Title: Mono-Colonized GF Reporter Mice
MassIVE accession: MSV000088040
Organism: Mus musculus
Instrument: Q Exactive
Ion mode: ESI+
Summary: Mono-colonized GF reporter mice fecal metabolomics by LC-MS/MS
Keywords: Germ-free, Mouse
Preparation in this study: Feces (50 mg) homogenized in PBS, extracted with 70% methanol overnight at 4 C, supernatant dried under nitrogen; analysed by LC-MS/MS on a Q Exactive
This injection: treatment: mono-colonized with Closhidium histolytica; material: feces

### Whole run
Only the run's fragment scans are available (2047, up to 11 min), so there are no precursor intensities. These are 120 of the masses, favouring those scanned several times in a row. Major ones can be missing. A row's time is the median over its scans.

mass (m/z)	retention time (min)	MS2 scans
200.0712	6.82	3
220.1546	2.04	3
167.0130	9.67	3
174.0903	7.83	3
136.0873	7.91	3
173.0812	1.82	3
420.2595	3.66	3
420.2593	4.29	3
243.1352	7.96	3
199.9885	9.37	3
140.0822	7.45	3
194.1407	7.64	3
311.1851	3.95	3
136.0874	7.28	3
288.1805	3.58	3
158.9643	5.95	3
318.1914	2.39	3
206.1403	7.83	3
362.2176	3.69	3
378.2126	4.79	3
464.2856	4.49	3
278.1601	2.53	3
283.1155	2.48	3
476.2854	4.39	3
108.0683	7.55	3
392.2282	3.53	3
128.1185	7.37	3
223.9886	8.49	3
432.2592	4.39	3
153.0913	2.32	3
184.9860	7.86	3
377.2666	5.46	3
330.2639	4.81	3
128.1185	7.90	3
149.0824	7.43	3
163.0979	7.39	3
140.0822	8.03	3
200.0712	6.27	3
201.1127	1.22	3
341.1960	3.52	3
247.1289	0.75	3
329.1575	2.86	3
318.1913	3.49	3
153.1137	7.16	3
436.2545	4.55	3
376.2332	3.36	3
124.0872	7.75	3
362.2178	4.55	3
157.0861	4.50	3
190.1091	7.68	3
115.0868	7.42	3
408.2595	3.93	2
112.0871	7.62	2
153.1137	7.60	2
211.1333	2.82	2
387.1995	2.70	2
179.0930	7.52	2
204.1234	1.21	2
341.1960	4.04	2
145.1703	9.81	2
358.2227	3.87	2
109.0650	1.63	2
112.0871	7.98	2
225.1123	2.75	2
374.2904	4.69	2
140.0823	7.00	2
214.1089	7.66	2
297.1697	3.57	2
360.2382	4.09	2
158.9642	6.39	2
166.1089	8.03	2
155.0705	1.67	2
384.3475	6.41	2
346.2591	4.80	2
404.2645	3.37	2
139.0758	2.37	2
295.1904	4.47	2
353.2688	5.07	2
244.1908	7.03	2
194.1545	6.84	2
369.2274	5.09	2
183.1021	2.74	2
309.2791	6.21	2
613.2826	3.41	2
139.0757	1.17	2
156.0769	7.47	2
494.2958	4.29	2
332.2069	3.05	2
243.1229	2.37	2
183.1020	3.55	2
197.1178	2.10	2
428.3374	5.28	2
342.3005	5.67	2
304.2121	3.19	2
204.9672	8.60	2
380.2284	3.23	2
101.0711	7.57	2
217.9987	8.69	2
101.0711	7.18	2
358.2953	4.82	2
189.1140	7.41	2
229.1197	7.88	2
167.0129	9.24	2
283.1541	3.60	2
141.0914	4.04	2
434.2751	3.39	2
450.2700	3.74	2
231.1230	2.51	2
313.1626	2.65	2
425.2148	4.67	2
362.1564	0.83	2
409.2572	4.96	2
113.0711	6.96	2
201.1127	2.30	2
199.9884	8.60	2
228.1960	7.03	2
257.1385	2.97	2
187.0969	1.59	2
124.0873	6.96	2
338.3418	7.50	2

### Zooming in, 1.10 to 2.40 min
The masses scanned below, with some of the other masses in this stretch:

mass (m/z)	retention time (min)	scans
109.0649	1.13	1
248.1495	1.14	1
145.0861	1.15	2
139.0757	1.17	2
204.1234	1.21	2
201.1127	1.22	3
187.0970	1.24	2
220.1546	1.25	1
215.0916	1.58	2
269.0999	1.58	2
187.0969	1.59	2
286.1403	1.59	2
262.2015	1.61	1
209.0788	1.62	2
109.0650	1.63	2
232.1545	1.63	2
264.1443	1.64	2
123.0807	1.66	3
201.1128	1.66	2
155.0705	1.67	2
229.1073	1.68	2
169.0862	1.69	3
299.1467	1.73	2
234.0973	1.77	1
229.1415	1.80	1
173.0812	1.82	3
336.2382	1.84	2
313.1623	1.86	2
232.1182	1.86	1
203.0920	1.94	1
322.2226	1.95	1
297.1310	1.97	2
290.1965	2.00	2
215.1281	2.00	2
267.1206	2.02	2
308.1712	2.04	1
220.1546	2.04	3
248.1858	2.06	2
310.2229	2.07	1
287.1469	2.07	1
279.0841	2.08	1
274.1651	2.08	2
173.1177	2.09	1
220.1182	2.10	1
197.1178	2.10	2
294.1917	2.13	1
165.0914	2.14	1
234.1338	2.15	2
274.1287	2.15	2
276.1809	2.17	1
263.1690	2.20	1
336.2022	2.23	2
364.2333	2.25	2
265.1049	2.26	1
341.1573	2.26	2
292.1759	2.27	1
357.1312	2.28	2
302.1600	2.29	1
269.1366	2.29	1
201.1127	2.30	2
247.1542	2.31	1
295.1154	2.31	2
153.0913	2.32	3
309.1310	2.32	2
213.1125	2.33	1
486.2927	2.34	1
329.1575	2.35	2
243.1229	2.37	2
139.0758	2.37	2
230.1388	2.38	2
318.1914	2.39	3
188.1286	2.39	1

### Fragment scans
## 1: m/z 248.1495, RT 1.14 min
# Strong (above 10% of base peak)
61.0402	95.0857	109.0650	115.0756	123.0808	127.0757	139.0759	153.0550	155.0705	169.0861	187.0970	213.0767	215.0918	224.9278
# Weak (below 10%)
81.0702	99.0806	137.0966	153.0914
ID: Ion C11H22NO5+, likely [M+NH4]+ of C11H18O5; structure open.
Assigned peaks: 187.0970 C9H15O4+ loss of C2H7NO; 169.0861 C9H13O3+; 155.0705 C8H11O3+; 153.0914 C9H13O2+; 153.0550 C8H9O3+; 139.0759 C8H11O2+; 127.0757 C7H11O2+ loss of C4H11NO3; 115.0756 C6H11O2+ loss of C5H11NO3; 109.0650 C7H9O+; 99.0806 C6H11O+ loss of C5H11NO4; 95.0857 C7H11+ loss of C4H11NO5; 81.0702 C6H9+ loss of C5H13NO5

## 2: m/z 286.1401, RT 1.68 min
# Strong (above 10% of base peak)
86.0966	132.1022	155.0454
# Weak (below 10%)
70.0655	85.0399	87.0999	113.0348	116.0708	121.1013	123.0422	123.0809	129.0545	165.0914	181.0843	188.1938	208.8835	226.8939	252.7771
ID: Ion C12H20N3O5+, likely [M+H]+ of C12H19N3O5; structure open. Likely class: Carboxylic acids and derivatives.
Assigned peaks: 155.0454 C6H7N2O3+ loss of C6H13NO2; 132.1022 C6H14NO2+ loss of C6H6N2O3; 116.0708 C5H10NO2+ loss of C7H10N2O3; 86.0966 C5H12N+; 85.0399 C3H5N2O+
Structure candidates for C12H19N3O5 [M+H]+, most likely first: 0.26 CC(C)CC(NC(=O)CCC1NC(=O)NC1=O)C(=O)O; 0.74 other

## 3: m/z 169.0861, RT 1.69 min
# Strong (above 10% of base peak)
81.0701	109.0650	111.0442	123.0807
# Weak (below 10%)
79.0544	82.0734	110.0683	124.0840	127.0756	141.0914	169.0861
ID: Level 3: related to the [M+H]+ ion of 4-hydroxy-3-methylbenzoic acid, Cc1cc(C(=O)O)ccc1O, with +CH4 (+16.0313 Da). So [M+H]+ of C9H12O3. The formula is firmer than the structure.
Assigned peaks: 169.0861 precursor; 141.0914 C8H13O2+ loss of CO; 127.0756 C7H11O2+ loss of C2H2O; 111.0442 C6H7O2+ loss of C3H6O; 109.0650 C7H9O+ loss of C2H4O2; 81.0701 C6H9+ loss of C3H4O3; 79.0544 C6H7+ loss of C3H6O3

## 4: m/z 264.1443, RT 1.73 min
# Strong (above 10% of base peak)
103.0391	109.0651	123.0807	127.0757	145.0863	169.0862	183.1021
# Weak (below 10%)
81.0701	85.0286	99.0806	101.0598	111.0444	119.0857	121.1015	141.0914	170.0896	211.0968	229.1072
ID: The ion is C11H22NO6+.
Assigned peaks: 229.1072 C11H17O5+ loss of H2O + NH3; 211.0968 C11H15O4+ loss of 2 H2O + NH3; 183.1021 C10H15O3+; 169.0862 C9H13O3+; 145.0863 C7H13O3+ loss of C4H9NO3; 127.0757 C7H11O2+ loss of C4H11NO4; 119.0857 C9H11+; 111.0444 C6H7O2+; 109.0651 C7H9O+; 103.0391 C4H7O3+ loss of C7H15NO3; 101.0598 C5H9O2+ loss of C6H13NO4; 99.0806 C6H11O+ loss of C5H11NO5

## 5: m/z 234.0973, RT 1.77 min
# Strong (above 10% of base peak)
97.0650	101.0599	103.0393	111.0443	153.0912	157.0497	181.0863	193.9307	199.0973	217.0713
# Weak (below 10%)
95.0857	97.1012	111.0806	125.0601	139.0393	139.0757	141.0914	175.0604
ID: Ion C9H16NO6+, likely [M+NH4]+ of C9H12O6; structure open.
Assigned peaks: 217.0713 C9H13O6+ loss of NH3; 175.0604 C7H11O5+ loss of C2H5NO; 157.0497 C7H9O4+ loss of C2H7NO2; 141.0914 C8H13O2+ loss of CH3NO4; 139.0757 C8H11O2+ loss of CH5NO4; 139.0393 C7H7O3+; 125.0601 C7H9O2+ loss of C2H7NO4; 111.0806 C7H11O+ loss of C2H5NO5; 111.0443 C6H7O2+ loss of C3H9NO4; 103.0393 C4H7O3+ loss of C5H9NO3; 101.0599 C5H9O2+ loss of C4H7NO4; 97.1012 C7H13+ loss of C2H3NO6; 97.0650 C6H9O+ loss of C3H7NO5; 95.0857 C7H11+ loss of C2H5NO6

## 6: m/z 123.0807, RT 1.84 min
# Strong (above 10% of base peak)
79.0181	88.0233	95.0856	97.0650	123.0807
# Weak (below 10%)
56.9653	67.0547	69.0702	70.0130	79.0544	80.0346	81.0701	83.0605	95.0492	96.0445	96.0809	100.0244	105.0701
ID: The ion is C8H11O+.
Assigned peaks: 105.0701 C8H9+ loss of H2O; 97.0650 C6H9O+ loss of C2H2; 95.0856 C7H11+ loss of CO; 95.0492 C6H7O+ loss of C2H4; 81.0701 C6H9+ loss of C2H2O; 79.0544 C6H7+ loss of C2H4O; 79.0181 C5H3O+ loss of C3H8; 69.0702 C5H9+ loss of C3H2O; 67.0547 C5H7+ loss of C3H4O

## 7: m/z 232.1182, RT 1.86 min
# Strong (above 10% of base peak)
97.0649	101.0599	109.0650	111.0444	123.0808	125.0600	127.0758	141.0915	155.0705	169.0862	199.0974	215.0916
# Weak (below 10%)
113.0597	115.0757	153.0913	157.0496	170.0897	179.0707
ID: The ion is C10H18NO5+.
Assigned peaks: 215.0916 C10H15O5+ loss of NH3; 179.0707 C10H11O3+ loss of 2 H2O + NH3; 169.0862 C9H13O3+ loss of CH5NO2; 157.0496 C7H9O4+ loss of C3H9NO; 155.0705 C8H11O3+ loss of C2H7NO2; 153.0913 C9H13O2+ loss of CH5NO3; 141.0915 C8H13O2+ loss of C2H5NO3; 127.0758 C7H11O2+ loss of C3H7NO3; 125.0600 C7H9O2+ loss of C3H9NO3; 115.0757 C6H11O2+ loss of C4H7NO3; 113.0597 C6H9O2+ loss of C4H9NO3; 111.0444 C6H7O2+ loss of C4H11NO3; 109.0650 C7H9O+ loss of C3H9NO4; 101.0599 C5H9O2+ loss of C5H9NO3; 97.0649 C6H9O+ loss of C4H9NO4

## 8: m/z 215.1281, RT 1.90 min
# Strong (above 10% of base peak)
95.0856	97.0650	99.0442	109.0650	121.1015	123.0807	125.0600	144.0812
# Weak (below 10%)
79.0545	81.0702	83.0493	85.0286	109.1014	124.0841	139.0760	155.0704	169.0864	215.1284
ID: Ion C11H19O4+, likely [M+H]+ of C11H18O4; structure open.
Assigned peaks: 215.1284 precursor; 169.0864 C9H13O3+ loss of C2H6O; 155.0704 C8H11O3+ loss of C3H8O; 139.0760 C8H11O2+ loss of C3H8O2; 125.0600 C7H9O2+ loss of C4H10O2; 109.1014 C8H13+ loss of C3H6O4; 109.0650 C7H9O+ loss of C4H10O3; 99.0442 C5H7O2+ loss of C6H12O2; 97.0650 C6H9O+ loss of C5H10O3; 95.0856 C7H11+ loss of C4H8O4; 85.0286 C4H5O2+ loss of C7H14O2; 83.0493 C5H7O+ loss of C6H12O3; 81.0702 C6H9+ loss of C5H10O4; 79.0545 C6H7+ loss of C5H12O4

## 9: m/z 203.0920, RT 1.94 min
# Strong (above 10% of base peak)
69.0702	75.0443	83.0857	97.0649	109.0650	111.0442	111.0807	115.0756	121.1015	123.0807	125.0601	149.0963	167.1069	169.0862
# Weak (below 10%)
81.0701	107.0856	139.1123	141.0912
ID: The ion is C9H15O5+. This ion alone may not settle the call.
Assigned peaks: 141.0912 C8H13O2+ loss of CH2O3; 125.0601 C7H9O2+ loss of C2H6O3; 115.0756 C6H11O2+ loss of C3H4O3; 111.0807 C7H11O+ loss of C2H4O4; 111.0442 C6H7O2+ loss of C3H8O3; 109.0650 C7H9O+ loss of C2H6O4; 107.0856 C8H11+ loss of CH4O5; 97.0649 C6H9O+ loss of C3H6O4; 83.0857 C6H11+ loss of C3H4O5; 81.0701 C6H9+ loss of C3H6O5; 75.0443 C3H7O2+ loss of C6H8O3; 69.0702 C5H9+ loss of C4H6O5

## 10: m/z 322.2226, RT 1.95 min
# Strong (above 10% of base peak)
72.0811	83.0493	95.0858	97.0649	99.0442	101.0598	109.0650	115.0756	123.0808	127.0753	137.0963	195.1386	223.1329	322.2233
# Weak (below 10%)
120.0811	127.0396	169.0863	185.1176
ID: Ion C15H32NO6+, likely [M+NH4]+ of C15H28O6; structure open.
Assigned peaks: 322.2233 precursor; 223.1329 C13H19O3+; 195.1386 C12H19O2+; 169.0863 C9H13O3+; 127.0753 C7H11O2+; 127.0396 C6H7O3+; 115.0756 C6H11O2+; 109.0650 C7H9O+; 101.0598 C5H9O2+; 99.0442 C5H7O2+; 97.0649 C6H9O+; 95.0858 C7H11+; 83.0493 C5H7O+

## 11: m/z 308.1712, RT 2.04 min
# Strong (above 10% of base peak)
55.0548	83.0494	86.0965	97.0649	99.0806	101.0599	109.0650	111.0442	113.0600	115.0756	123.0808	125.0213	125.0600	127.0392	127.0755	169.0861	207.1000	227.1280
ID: Tentative composition C13H26NO7+.
Assigned peaks: 227.1280 C12H19O4+; 169.0861 C9H13O3+; 127.0755 C7H11O2+ loss of C6H15NO5; 127.0392 C6H7O3+; 125.0600 C7H9O2+; 115.0756 C6H11O2+ loss of C7H15NO5; 113.0600 C6H9O2+ loss of C7H17NO5; 111.0442 C6H7O2+; 109.0650 C7H9O+; 101.0599 C5H9O2+; 99.0806 C6H11O+; 97.0649 C6H9O+; 83.0494 C5H7O+; 55.0548 C4H7+

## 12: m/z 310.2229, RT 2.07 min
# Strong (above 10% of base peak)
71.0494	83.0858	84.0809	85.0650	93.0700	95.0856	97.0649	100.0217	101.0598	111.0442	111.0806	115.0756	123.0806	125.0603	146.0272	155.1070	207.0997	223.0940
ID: Tentative composition C14H32NO6+.
Assigned peaks: 155.1070 C9H15O2+; 125.0603 C7H9O2+; 115.0756 C6H11O2+; 111.0806 C7H11O+; 111.0442 C6H7O2+; 101.0598 C5H9O2+; 97.0649 C6H9O+; 95.0856 C7H11+; 93.0700 C7H9+; 85.0650 C5H9O+; 83.0858 C6H11+; 71.0494 C4H7O+

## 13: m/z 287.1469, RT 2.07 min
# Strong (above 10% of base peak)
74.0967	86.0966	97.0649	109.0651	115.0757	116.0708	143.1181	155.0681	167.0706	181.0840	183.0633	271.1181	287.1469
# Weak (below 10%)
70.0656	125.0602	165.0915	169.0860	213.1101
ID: By mass alone: 143.1181 C7H15N2O+, 116.0708 C5H10NO2+, 115.0757 C6H11O2+, 109.0651 C7H9O+, 97.0649 C6H9O+, 86.0966 C5H12N+, 74.0967 C4H12N+, 70.0656 C4H8N+. Candidate ion formulas, none certain: C10H19N6O4+, score 0.22. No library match.

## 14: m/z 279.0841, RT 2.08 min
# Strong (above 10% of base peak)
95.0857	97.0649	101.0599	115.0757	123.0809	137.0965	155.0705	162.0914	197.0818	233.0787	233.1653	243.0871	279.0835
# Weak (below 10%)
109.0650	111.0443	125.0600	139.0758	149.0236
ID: Precursor loses CH2O2 to 233.0787. By mass alone: 155.0705 C8H11O3+, 125.0600 C7H9O2+, 115.0757 C6H11O2+, 111.0443 C6H7O2+, 109.0650 C7H9O+, 101.0599 C5H9O2+, 97.0649 C6H9O+, 95.0857 C7H11+. No formula scored well. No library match.

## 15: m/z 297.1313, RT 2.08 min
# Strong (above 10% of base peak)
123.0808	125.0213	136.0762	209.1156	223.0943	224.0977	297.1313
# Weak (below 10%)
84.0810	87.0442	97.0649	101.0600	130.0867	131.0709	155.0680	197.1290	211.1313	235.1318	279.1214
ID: Ion C13H22NaO6+, likely [M+Na]+ of C13H22O6; structure open.
Assigned peaks: 297.1313 precursor; 279.1214 C13H20NaO5+ loss of H2O; 235.1318 C12H20NaO3+ loss of CH2O3; 223.0943 C10H16NaO4+ loss of C3H6O2; 211.1313 C10H20NaO3+ loss of C3H2O3; 209.1156 C10H18NaO3+ loss of C3H4O3; 155.0680 C6H12NaO3+ loss of C7H10O3; 131.0709 C6H11O3+ loss of C7H11NaO3; 125.0213 C4H6NaO3+ loss of C9H16O3; 101.0600 C5H9O2+ loss of C8H13NaO4; 97.0649 C6H9O+; 87.0442 C4H7O2+

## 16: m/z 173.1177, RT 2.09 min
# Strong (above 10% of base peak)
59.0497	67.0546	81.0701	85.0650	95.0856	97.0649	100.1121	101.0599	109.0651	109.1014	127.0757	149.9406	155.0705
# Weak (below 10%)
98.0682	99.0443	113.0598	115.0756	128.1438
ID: Ion C9H17O3+, likely [M+H]+ of C9H16O3; structure open.
Assigned peaks: 127.0757 C7H11O2+ loss of C2H6O; 115.0756 C6H11O2+ loss of C3H6O; 113.0598 C6H9O2+ loss of C3H8O; 109.1014 C8H13+ loss of CH2O2 + H2O; 109.0651 C7H9O+; 101.0599 C5H9O2+ loss of C4H8O; 99.0443 C5H7O2+ loss of C4H10O; 97.0649 C6H9O+ loss of C3H8O2; 95.0856 C7H11+ loss of C2H6O3; 85.0650 C5H9O+ loss of C4H8O2; 81.0701 C6H9+ loss of C3H8O3; 67.0546 C5H7+ loss of C4H10O3; 59.0497 C3H7O+ loss of C6H10O2

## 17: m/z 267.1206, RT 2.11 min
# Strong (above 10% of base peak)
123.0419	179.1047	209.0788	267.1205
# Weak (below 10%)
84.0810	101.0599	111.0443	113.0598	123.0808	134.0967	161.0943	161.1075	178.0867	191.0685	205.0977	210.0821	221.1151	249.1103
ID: Ion C12H20NaO5+, likely [M+Na]+ of C12H20O5; structure open.
Assigned peaks: 267.1205 precursor; 249.1103 C12H18NaO4+ loss of H2O; 221.1151 C11H18NaO3+ loss of CH2O2; 209.0788 C9H14NaO4+ loss of C3H6O; 191.0685 C9H12NaO3+ loss of C3H8O2; 179.1047 C9H16NaO2+ loss of C3H4O3; 161.0943 C9H14NaO+ loss of C3H6O4; 123.0419 C5H8NaO2+ loss of C7H12O3; 113.0598 C6H9O2+ loss of C6H11NaO3; 111.0443 C6H7O2+ loss of C6H13NaO3; 101.0599 C5H9O2+ loss of C7H11NaO3

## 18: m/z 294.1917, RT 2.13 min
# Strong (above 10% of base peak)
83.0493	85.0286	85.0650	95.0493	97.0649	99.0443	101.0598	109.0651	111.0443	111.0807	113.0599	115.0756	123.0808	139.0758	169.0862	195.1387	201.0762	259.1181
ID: Tentative composition C13H28NO6+.
Assigned peaks: 195.1387 C12H19O2+; 139.0758 C8H11O2+; 115.0756 C6H11O2+ loss of C7H17NO4; 113.0599 C6H9O2+; 111.0807 C7H11O+; 111.0443 C6H7O2+; 109.0651 C7H9O+; 101.0598 C5H9O2+ loss of C8H19NO4; 99.0443 C5H7O2+; 97.0649 C6H9O+; 95.0493 C6H7O+; 85.0650 C5H9O+; 85.0286 C4H5O2+; 83.0493 C5H7O+

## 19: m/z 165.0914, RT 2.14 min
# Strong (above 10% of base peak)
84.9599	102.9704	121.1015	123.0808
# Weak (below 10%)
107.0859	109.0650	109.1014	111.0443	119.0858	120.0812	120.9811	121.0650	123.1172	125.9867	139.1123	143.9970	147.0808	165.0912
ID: The ion is C10H13O2+. Much of the strong signal is not assigned to this ion.

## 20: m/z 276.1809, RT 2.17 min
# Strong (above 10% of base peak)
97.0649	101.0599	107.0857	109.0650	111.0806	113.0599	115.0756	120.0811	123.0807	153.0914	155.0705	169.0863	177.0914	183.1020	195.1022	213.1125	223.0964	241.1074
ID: Tentative composition C13H26NO5+. This scan alone may not settle the call.
Assigned peaks: 213.1125 C11H17O4+; 195.1022 C11H15O3+; 183.1020 C10H15O3+; 177.0914 C11H13O2+; 115.0756 C6H11O2+ loss of C7H15NO3; 113.0599 C6H9O2+ loss of C7H17NO3; 111.0806 C7H11O+ loss of C6H15NO4; 109.0650 C7H9O+; 107.0857 C8H11+; 101.0599 C5H9O2+ loss of C8H17NO3; 97.0649 C6H9O+ loss of C7H17NO4

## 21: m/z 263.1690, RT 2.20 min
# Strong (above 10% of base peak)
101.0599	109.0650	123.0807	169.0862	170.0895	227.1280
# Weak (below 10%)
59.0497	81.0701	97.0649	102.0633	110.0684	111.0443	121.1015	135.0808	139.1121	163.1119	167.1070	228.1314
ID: By mass alone: 101.0599 C5H9O2+. No formula scored well. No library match.

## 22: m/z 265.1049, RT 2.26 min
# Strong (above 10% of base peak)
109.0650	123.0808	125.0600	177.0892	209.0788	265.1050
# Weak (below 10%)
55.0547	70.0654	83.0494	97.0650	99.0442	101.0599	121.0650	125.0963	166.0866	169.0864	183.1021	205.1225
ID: By mass alone: 125.0963 C8H13O+, 125.0600 C7H9O2+, 121.0650 C8H9O+, 109.0650 C7H9O+, 101.0599 C5H9O2+, 99.0442 C5H7O2+, 97.0650 C6H9O+, 83.0494 C5H7O+, 70.0654 C4H8N+, 55.0547 C4H7+. No formula scored well. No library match.

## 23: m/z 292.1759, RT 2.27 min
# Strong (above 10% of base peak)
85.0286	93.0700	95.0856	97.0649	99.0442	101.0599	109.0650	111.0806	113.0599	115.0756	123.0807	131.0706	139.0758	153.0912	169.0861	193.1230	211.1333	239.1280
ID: Tentative composition C13H26NO6+.
Assigned peaks: 239.1280 C13H19O4+ loss of 2 H2O + NH3; 211.1333 C12H19O3+; 193.1230 C12H17O2+; 153.0912 C9H13O2+; 139.0758 C8H11O2+; 131.0706 C6H11O3+ loss of C7H15NO3; 115.0756 C6H11O2+ loss of C7H15NO4; 113.0599 C6H9O2+ loss of C7H17NO4; 111.0806 C7H11O+ loss of C6H15NO5; 109.0650 C7H9O+; 101.0599 C5H9O2+ loss of C8H17NO4; 99.0442 C5H7O2+ loss of C8H19NO4; 97.0649 C6H9O+ loss of C7H17NO5; 95.0856 C7H11+ loss of C6H15NO6; 93.0700 C7H9+; 85.0286 C4H5O2+

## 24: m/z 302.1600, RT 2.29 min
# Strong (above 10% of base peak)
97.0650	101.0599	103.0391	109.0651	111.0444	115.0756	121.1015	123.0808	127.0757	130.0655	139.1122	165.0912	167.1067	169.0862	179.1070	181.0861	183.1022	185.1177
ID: Tentative composition C14H24NO6+.
Assigned peaks: 185.1177 C10H17O3+ loss of C4H7NO3; 183.1022 C10H15O3+ loss of C4H9NO3; 181.0861 C10H13O3+ loss of C4H11NO3; 179.1070 C11H15O2+ loss of C3H9NO4; 169.0862 C9H13O3+ loss of C5H11NO3; 167.1067 C10H15O2+ loss of C4H9NO4; 165.0912 C10H13O2+ loss of C4H11NO4; 139.1122 C9H15O+ loss of C5H9NO5; 127.0757 C7H11O2+ loss of C7H13NO4; 115.0756 C6H11O2+ loss of C8H13NO4; 111.0444 C6H7O2+ loss of C8H17NO4; 109.0651 C7H9O+ loss of C7H15NO5; 103.0391 C4H7O3+ loss of C10H17NO3; 101.0599 C5H9O2+; 97.0650 C6H9O+

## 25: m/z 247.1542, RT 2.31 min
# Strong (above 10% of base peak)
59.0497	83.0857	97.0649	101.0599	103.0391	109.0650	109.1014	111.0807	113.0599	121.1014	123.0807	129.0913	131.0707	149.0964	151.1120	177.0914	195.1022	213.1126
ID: Ion C12H23O5+, likely [M+H]+ of C12H22O5; structure open.
Assigned peaks: 213.1126 C11H17O4+; 195.1022 C11H15O3+; 177.0914 C11H13O2+; 151.1120 C10H15O+; 149.0964 C10H13O+; 131.0707 C6H11O3+ loss of C6H12O2; 129.0913 C7H13O2+ loss of C5H10O3; 113.0599 C6H9O2+ loss of C6H14O3; 111.0807 C7H11O+ loss of C5H12O4; 109.1014 C8H13+ loss of C4H10O5; 109.0650 C7H9O+; 103.0391 C4H7O3+ loss of C8H16O2; 101.0599 C5H9O2+ loss of C7H14O3; 97.0649 C6H9O+ loss of C6H14O4; 83.0857 C6H11+ loss of C6H12O5; 59.0497 C3H7O+ loss of C9H16O4
Structure candidates for C12H22O5 [M+H]+, most likely first: 0.10 CC1CCCC2(O1)OC(CCO)CC(O)C2O; 0.90 other

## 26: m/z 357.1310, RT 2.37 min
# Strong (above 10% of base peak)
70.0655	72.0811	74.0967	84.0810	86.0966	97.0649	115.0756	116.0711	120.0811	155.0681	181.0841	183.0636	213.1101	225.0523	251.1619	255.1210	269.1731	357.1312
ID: By mass alone: 120.0811 C8H10N+, 116.0711 C5H10NO2+, 115.0756 C6H11O2+, 97.0649 C6H9O+, 86.0966 C5H12N+, 84.0810 C5H10N+, 74.0967 C4H12N+, 72.0811 C4H10N+, 70.0655 C4H8N+. No formula scored well. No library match.

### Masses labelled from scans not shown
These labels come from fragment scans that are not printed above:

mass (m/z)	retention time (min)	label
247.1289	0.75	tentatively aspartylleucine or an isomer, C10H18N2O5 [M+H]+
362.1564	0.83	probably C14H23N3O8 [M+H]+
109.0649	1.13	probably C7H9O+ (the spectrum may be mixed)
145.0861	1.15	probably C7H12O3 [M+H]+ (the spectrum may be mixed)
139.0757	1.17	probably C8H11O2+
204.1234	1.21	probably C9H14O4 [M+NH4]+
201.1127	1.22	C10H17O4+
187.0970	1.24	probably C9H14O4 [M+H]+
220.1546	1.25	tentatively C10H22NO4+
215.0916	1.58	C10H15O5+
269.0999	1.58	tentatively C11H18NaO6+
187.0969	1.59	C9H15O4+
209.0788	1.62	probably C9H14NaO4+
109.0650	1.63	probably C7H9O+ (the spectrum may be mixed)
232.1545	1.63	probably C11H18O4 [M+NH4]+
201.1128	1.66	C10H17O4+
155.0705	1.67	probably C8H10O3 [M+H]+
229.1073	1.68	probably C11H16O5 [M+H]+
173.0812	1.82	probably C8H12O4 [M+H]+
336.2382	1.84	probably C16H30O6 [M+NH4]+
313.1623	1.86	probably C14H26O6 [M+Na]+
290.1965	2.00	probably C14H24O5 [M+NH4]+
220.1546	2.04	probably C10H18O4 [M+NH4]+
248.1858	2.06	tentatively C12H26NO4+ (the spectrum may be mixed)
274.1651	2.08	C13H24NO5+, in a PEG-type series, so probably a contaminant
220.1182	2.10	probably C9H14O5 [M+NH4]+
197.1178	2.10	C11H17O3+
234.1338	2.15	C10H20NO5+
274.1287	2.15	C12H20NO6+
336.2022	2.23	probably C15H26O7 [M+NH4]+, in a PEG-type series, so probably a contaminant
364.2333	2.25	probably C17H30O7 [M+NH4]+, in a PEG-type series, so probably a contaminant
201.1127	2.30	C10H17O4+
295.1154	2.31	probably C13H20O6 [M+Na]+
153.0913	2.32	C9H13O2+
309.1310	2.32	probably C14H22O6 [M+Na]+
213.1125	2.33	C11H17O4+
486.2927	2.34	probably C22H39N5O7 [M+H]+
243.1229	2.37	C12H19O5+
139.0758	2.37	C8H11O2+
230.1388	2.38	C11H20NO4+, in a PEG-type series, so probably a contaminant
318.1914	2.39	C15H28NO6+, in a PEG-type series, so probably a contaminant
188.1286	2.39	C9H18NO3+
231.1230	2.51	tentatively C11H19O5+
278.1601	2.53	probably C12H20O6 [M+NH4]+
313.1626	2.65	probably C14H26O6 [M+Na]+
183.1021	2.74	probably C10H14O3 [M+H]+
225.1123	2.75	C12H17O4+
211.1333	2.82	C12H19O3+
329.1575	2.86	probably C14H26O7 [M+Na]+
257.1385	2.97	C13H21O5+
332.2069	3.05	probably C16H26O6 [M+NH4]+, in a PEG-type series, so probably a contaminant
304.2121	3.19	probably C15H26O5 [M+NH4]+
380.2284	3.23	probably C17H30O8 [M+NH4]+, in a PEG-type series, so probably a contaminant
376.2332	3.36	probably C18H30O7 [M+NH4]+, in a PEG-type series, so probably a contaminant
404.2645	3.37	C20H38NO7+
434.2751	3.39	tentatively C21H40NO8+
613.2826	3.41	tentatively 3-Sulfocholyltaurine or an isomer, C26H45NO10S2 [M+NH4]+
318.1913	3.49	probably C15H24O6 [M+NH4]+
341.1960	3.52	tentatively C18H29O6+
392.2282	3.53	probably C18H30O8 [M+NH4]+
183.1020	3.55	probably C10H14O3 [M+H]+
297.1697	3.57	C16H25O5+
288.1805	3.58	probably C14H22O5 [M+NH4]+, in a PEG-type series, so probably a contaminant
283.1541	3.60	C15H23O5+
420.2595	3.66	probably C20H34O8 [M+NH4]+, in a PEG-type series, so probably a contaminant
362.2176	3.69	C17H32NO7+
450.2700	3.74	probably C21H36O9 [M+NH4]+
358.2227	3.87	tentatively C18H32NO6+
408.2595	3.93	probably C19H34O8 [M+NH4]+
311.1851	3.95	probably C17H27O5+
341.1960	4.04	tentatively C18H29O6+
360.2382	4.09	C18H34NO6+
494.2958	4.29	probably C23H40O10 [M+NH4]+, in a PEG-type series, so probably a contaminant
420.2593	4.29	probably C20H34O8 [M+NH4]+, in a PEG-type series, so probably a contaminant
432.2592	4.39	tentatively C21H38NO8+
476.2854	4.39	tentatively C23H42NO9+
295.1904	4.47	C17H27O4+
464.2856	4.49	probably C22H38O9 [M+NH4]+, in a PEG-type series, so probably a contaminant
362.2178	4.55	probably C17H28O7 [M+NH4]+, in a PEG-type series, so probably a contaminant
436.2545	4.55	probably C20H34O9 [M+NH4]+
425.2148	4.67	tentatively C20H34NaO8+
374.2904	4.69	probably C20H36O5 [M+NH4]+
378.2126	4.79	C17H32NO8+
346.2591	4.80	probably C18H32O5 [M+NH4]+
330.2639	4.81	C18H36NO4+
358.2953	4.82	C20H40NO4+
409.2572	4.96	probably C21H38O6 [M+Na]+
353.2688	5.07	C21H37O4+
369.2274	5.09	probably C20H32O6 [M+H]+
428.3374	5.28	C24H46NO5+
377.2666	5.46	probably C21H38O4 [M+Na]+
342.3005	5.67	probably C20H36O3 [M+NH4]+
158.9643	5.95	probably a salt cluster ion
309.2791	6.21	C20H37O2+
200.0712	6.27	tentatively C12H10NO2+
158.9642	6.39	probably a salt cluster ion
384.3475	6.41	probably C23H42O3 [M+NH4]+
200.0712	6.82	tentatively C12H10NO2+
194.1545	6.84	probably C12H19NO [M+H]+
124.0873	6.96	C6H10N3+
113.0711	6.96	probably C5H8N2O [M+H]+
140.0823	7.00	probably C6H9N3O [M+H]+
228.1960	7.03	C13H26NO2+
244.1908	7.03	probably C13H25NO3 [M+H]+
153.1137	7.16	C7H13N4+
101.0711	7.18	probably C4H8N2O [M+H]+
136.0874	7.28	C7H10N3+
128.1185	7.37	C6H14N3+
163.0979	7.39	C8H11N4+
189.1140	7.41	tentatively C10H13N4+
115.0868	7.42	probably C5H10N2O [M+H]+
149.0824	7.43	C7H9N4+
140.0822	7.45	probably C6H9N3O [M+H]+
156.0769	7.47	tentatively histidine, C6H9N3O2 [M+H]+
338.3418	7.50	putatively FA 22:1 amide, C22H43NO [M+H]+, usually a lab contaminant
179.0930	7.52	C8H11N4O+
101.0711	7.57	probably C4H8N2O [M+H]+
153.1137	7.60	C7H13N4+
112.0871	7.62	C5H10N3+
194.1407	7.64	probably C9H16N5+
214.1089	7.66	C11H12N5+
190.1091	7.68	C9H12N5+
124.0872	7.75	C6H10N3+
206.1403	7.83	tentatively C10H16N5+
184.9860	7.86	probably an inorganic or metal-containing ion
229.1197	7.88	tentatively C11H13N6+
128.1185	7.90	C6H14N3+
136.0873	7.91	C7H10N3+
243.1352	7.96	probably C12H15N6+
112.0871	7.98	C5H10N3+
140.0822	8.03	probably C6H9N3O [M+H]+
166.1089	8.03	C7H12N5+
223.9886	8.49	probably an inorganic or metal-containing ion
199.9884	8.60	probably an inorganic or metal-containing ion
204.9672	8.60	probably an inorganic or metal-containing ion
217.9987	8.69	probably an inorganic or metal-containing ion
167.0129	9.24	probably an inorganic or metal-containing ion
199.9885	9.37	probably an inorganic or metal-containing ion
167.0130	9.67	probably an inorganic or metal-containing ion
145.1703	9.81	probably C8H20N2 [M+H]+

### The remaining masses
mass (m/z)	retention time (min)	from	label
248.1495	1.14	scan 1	probably C11H18O5 [M+NH4]+
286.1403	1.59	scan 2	probably C12H19N3O5 [M+H]+
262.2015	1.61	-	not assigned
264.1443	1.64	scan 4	C11H22NO6+
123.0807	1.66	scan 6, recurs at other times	C8H11O+ (perhaps background, or a peak's tail)
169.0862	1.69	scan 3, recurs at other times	probably C9H12O3 [M+H]+ (perhaps background, or a peak's tail)
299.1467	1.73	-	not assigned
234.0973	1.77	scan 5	probably C9H12O6 [M+NH4]+
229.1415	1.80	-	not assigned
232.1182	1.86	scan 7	C10H18NO5+
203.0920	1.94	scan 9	probably C9H15O5+
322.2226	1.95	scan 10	probably C15H28O6 [M+NH4]+
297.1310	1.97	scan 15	probably C13H22O6 [M+Na]+
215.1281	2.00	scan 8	probably C11H18O4 [M+H]+
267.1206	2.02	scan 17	probably C12H20O5 [M+Na]+
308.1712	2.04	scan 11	tentatively C13H26NO7+
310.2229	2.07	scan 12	tentatively C14H32NO6+
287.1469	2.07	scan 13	not assigned
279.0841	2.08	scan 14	not assigned
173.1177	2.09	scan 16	probably C9H16O3 [M+H]+
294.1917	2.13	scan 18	tentatively C13H28NO6+
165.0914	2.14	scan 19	probably C10H13O2+ (the spectrum may be mixed)
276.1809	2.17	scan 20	tentatively C13H26NO5+, in a PEG-type series, so probably a contaminant
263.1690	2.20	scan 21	not assigned
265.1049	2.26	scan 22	not assigned
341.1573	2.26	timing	probably [M+Na]+ of the molecule that gives 336.2022 (C15H26O7), in a PEG-type series, so probably a contaminant
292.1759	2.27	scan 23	tentatively C13H26NO6+, in a PEG-type series, so probably a contaminant
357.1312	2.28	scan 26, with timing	probably [M+K]+ of the molecule that gives 336.2022 (C15H26O7), in a PEG-type series, so probably a contaminant
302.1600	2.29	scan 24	tentatively C14H24NO6+
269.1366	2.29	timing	probably [M+Na]+ of the molecule that gives 247.1542 (C12H22O5)
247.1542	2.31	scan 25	probably C12H22O5 [M+H]+
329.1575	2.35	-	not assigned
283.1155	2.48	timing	probably [M+Na]+ of the molecule that gives 278.1601 (C12H20O6)
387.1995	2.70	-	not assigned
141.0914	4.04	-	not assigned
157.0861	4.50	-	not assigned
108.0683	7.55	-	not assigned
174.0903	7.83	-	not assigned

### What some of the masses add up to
- At 2.23 min, 3 masses probably come from one molecule, C15H26O7, in a PEG-type series, so probably a contaminant: 336.2022 [M+NH4]+, 341.1573 [M+Na]+ and 357.1312 [M+K]+.
- At 2.31 min, 2 masses probably come from one molecule, C12H22O5: 247.1542 [M+H]+ and 269.1366 [M+Na]+.
- At 2.53 min, 2 masses probably come from one molecule, C12H20O6: 278.1601 [M+NH4]+ and 283.1155 [M+Na]+.